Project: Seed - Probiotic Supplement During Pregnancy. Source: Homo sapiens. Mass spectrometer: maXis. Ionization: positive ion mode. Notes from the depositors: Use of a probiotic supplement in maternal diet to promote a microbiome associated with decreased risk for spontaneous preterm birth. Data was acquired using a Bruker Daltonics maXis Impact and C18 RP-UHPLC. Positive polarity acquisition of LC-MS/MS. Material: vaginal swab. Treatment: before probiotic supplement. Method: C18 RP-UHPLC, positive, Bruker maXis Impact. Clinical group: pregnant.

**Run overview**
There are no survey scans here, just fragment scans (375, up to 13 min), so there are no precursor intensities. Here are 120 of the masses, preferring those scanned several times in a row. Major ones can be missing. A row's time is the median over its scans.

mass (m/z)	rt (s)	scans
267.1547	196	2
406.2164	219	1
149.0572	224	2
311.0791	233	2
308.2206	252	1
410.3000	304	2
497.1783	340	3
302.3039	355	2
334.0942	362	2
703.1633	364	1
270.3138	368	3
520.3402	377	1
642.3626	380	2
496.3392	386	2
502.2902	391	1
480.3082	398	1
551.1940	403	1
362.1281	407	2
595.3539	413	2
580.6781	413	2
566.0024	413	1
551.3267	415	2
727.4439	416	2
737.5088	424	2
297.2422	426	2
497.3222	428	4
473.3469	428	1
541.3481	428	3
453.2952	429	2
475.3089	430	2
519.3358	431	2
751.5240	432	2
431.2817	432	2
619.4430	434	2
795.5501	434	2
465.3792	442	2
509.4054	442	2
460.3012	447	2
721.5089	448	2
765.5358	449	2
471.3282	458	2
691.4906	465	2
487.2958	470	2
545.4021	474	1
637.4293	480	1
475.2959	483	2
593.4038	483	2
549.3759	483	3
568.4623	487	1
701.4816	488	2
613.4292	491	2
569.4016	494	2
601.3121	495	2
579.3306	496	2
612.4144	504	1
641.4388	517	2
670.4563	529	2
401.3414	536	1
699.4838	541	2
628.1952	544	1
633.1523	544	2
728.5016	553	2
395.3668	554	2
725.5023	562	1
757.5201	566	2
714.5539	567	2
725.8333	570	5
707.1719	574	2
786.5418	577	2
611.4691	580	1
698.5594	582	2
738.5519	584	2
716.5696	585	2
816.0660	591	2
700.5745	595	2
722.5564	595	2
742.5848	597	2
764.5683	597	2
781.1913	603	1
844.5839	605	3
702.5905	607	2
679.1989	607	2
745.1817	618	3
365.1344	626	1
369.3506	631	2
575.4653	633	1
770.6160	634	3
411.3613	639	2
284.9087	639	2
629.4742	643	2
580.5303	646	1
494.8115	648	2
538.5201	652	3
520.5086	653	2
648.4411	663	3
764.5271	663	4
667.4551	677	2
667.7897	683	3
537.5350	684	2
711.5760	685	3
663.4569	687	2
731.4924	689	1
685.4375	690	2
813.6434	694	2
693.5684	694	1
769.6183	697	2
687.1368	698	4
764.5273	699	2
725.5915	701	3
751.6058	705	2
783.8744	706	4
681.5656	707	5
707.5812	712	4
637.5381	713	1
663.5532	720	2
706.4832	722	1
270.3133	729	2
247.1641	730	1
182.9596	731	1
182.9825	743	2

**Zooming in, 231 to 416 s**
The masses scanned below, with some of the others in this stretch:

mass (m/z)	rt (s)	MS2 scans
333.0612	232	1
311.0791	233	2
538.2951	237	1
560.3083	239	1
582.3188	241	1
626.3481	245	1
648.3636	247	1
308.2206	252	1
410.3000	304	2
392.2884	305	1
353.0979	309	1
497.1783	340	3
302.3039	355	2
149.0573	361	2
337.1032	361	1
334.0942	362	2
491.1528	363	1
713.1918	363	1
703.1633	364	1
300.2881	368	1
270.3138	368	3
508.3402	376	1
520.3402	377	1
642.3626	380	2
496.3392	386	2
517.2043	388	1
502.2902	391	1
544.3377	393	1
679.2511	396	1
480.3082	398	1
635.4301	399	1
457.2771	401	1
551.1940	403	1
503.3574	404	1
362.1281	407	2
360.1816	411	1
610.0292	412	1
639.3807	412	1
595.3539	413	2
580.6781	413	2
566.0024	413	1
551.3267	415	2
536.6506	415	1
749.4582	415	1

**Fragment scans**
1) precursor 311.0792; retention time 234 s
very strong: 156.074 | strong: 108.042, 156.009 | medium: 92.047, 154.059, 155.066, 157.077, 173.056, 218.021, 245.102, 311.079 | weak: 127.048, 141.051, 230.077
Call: [M+H]+ of C12H14N4O4S, probably Sulfadimethoxine, COc1cc(NS(=O)(=O)c2ccc(N)cc2)nc(OC)n1. Estimated probability 0.79. Likely class: Benzene and substituted derivatives.
Annotated peaks: 311.079 precursor | 245.102 C12H13N4O2+ (loss of H2O2S) | 173.056 C6H9N2O4+ | 156.074 C6H10N3O2+ (piece *Nc1cc(OC)nc(OC)n1) | 154.059 C6H8N3O2+ (piece *Nc1cc(OC)nc(OC)n1) | 127.048 C5H7N2O2+ | 92.047 C6H6N+ (piece *c1ccc(N)cc1)
Structure candidates for C12H14N4O4S [M+H]+, most likely first: Sulfadimethoxine, COc1cc(NS(=O)(=O)c2ccc(N)cc2)nc(OC)n1 0.79 | sulphamoprine, COc1cc(OC)nc(NS(=O)(=O)c2ccc(N)cc2)n1 0.09 | Sulfadoxine, COc1ncnc(NS(=O)(=O)c2ccc(N)cc2)c1OC 0.05 | something else 0.07

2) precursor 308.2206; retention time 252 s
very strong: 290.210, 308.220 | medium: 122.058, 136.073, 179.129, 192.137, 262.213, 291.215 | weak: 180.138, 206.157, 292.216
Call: Likely formula C18H29NO3 ([M+H]+, ion C18H30NO3+). Estimated probability 1.00. Likely class: Pyridines and derivatives.
Annotated peaks: 308.220 precursor | 290.210 C18H28NO2+ (loss of H2O) | 262.213 C17H28NO+ (loss of CH2O2) | 192.137 C12H18NO+ | 122.058 C7H8NO+

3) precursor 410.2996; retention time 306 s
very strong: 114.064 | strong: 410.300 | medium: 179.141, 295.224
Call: Ion formula probably C22H40N3O4+. This ion alone may not settle the call. Estimated probability 0.81.
Annotated peaks: 410.300 precursor | 295.224 C18H31O3+ | 114.064 C4H8N3O+

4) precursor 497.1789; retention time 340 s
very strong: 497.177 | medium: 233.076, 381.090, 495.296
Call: Ion formula probably C25H30NaO9+. This scan alone may not settle the call. Estimated probability 0.82.
Annotated peaks: 497.177 precursor | 381.090 C19H18NaO7+ | 233.076 C11H14NaO4+

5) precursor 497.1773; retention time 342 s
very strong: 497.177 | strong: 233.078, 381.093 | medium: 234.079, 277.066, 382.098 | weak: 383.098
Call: Likely formula C25H30O9 ([M+Na]+, ion C25H30NaO9+). Estimated probability 0.92. Likely class: Benzene and substituted derivatives.
Annotated peaks: 497.177 precursor | 381.093 C19H18NaO7+

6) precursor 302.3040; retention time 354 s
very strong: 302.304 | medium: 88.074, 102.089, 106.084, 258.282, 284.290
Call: Likely formula C18H39NO2 ([M+H]+, ion C18H40NO2+).

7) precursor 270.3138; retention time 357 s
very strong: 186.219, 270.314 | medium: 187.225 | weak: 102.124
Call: Composition C18H40N+; not identified further. Estimated probability 1.00. Likely class: Organonitrogen compounds.
Annotated peaks: 270.314 precursor | 186.219 C12H28N+ (loss of C6H12)

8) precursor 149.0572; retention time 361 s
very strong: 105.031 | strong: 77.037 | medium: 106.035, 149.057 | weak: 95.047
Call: Ion formula probably C7H10NaO2+. Possibly formed in the source. Estimated probability 0.89.

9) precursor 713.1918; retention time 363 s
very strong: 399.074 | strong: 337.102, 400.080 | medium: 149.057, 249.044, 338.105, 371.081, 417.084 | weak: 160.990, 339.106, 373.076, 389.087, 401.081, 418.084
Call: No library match. Candidate ion formulas, none certain: C23H41N2O21S+, score 0.18.

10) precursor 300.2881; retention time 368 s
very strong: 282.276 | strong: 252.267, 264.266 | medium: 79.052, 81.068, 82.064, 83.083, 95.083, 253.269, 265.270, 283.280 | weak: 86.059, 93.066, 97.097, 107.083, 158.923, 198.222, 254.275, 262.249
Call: Ion formula probably C18H38NO2+. This scan alone may not settle the call. Estimated probability 0.81.
Annotated peaks: 282.276 C18H36NO+ (loss of H2O) | 264.266 C18H34N+ (loss of 2 H2O) | 252.267 C17H34N+ (loss of CH4O2) | 82.064 C5H8N+ | 81.068 C6H9+ | 79.052 C6H7+
Structure candidates for C18H37NO2 [M+H]+, most likely first: 2-[dimethyl(tetradecyl)azaniumyl]acetate, CCCCCCCCCCCCCC[N+](C)(C)CC(=O)[O-] 0.24 | something else 0.76

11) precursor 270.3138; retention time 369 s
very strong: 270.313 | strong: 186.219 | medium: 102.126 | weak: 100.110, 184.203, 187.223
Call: Composition C18H40N+; not identified further. Estimated probability 1.00. Likely class: Organonitrogen compounds.
Annotated peaks: 270.313 precursor | 186.219 C12H28N+ (loss of C6H12) | 184.203 C12H26N+ (loss of C6H14) | 102.126 C6H16N+

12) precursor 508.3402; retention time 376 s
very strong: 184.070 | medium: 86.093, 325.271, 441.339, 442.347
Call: Likely the lipid LPC 17:1 (C25H50NO7P, [M+H]+). Estimated probability 0.78.
Annotated peaks: 325.271 C20H37O3+ | 184.070 C5H15NO4P+

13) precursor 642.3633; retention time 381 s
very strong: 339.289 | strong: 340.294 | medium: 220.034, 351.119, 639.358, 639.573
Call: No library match. Candidate ion formulas, none certain: C36H52NO9+, score 0.09.

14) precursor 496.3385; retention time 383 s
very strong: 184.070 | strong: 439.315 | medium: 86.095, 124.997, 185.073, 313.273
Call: Composition C24H51NO7P+; not identified further. Estimated probability 0.99. Likely class: Glycerophospholipids.
Annotated peaks: 439.315 C22H48O6P+ (loss of C2H3NO) | 313.273 C19H37O3+ | 184.070 C5H15NO4P+ | 124.997 C2H6O4P+ | 86.095 C5H12N+

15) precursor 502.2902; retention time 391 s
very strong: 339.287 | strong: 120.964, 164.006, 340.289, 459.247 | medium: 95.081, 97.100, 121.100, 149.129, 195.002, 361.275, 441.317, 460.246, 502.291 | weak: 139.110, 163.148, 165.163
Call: A weak lead: LPE 18:1, C23H46NO7P, [M+Na]+. This ion alone may not settle the call. Estimated probability 0.54.
Annotated peaks: 502.291 precursor | 460.246 C20H40NNaO7P+ (loss of C3H6) | 459.247 C21H41NaO7P+ (loss of C2H5N) | 165.163 C12H21+ | 164.006 C2H8NNaO4P+ | 163.148 C12H19+ | 97.100 C7H13+

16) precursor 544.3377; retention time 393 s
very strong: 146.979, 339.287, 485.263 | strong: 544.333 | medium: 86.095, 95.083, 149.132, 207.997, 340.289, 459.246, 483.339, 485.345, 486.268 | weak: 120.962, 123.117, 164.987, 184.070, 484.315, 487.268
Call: Composition C26H52NNaO7P+; not identified further. Estimated probability 1.00. Likely class: Glycerophospholipids.
Annotated peaks: 544.333 precursor | 485.263 C23H43NaO7P+ (loss of C3H9N) | 459.246 C21H41NaO7P+ (loss of C5H11N) | 149.132 C11H17+ | 86.095 C5H12N+

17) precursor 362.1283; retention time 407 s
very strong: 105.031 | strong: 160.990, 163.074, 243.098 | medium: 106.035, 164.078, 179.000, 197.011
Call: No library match. Formula: undetermined.

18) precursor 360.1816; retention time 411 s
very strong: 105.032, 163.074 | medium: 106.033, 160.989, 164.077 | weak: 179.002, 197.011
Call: Tentatively Di(propylene glycol) dibenzoate, CC(COCC(C)OC(=O)c1ccccc1)OC(=O)c1ccccc1 (C20H22O5, [M+NH4]+). Estimated probability 0.62. Likely class: Benzene and substituted derivatives.
Annotated peaks: 163.074 C10H11O2+ | 105.032 C7H5O+
Structure candidates for C20H22O5 [M+NH4]+, most likely first: Di(propylene glycol) dibenzoate, CC(COCC(C)OC(=O)c1ccccc1)OC(=O)c1ccccc1 0.62 | 2-(2-benzoyloxypropoxy)propyl benzoate, CC(COC(=O)c1ccccc1)OCC(C)OC(=O)c1ccccc1 0.14 | 2-(1-benzoyloxypropan-2-yloxy)propyl benzoate, CC(COC(=O)c1ccccc1)OC(C)COC(=O)c1ccccc1 0.06 | 3-(3-benzoyloxypropoxy)propyl benzoate, O=C(OCCCOCCCOC(=O)c1ccccc1)c1ccccc1 0.04 | something else 0.14

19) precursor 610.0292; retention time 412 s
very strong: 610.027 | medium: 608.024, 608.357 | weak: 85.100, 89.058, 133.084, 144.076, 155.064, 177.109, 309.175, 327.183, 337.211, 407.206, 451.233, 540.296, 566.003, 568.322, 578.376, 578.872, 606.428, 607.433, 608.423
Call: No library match. Formula: undetermined. Low-mass fragments fit 89.058 C4H9O2+, 85.100 C6H13+. Often a marker: 89.058 (polyethylene glycol unit); isomers are possible.

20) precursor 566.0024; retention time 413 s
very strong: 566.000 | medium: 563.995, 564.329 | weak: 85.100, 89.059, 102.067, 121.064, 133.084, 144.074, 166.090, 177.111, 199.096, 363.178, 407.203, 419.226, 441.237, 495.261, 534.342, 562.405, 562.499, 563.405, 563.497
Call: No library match. Formula: undetermined. Low-mass fragments fit 144.074 C5H10N3O2+, 89.059 C4H9O2+, 85.100 C6H13+. Often a marker: 89.059 (polyethylene glycol unit); isomers are possible.

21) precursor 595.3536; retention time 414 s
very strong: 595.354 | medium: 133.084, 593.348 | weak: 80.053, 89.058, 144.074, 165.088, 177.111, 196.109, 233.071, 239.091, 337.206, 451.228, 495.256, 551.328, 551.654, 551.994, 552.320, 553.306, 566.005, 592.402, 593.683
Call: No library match. Formula: undetermined. Mass differences fit C3H6 to 553.306. Low-mass fragments fit 144.074 C5H10N3O2+, 89.058 C4H9O2+. Often a marker: 89.058 (polyethylene glycol unit); isomers are possible.

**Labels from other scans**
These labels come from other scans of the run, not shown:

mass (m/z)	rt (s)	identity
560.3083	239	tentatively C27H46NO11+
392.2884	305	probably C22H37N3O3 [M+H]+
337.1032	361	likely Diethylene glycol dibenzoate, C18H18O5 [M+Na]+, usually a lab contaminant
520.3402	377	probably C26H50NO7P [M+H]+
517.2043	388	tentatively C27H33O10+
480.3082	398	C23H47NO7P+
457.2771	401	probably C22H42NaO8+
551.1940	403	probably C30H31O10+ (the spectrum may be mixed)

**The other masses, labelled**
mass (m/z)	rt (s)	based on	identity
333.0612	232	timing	probably [M+Na]+ of the molecule that gives 311.0791 (likely Sulfadimethoxine), often an added standard
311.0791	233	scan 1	likely Sulfadimethoxine, C12H14N4O4S [M+H]+, often an added standard
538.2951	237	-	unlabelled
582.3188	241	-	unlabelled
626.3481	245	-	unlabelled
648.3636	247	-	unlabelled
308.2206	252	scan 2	probably C18H29NO3 [M+H]+
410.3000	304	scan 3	tentatively C22H40N3O4+
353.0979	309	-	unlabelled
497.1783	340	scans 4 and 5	probably C25H30O9 [M+Na]+
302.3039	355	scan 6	probably C18H39NO2 [M+H]+
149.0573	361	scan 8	tentatively C7H10NaO2+
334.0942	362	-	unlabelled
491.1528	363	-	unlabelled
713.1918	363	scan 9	unlabelled
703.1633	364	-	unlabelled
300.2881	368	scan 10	tentatively C18H38NO2+
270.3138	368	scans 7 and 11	C18H40N+
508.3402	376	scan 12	likely LPC 17:1, C25H50NO7P [M+H]+
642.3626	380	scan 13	unlabelled
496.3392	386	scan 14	C24H51NO7P+
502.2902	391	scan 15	tentatively LPE 18:1, C23H46NO7P [M+Na]+
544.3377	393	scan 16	C26H52NNaO7P+
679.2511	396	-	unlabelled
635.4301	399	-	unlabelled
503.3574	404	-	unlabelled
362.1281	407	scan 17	unlabelled
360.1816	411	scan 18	tentatively Di(propylene glycol) dibenzoate, C20H22O5 [M+NH4]+, usually a lab contaminant
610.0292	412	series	likely an ethoxylated polymer, one of a series 44.026 Da apart in neutral mass
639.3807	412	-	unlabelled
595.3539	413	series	likely an ethoxylated polymer, one of a series 44.026 Da apart in neutral mass
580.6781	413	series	likely an ethoxylated polymer, one of a series 44.026 Da apart in neutral mass
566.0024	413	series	likely an ethoxylated polymer, one of a series 44.026 Da apart in neutral mass
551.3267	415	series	likely an ethoxylated polymer, one of a series 44.026 Da apart in neutral mass
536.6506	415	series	likely an ethoxylated polymer, one of a series 44.026 Da apart in neutral mass
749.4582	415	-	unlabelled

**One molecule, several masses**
- At 233 s, 2 masses probably come from one molecule, likely Sulfadimethoxine (C12H14N4O4S), often an added standard: 311.0791 [M+H]+ and 333.0612 [M+Na]+.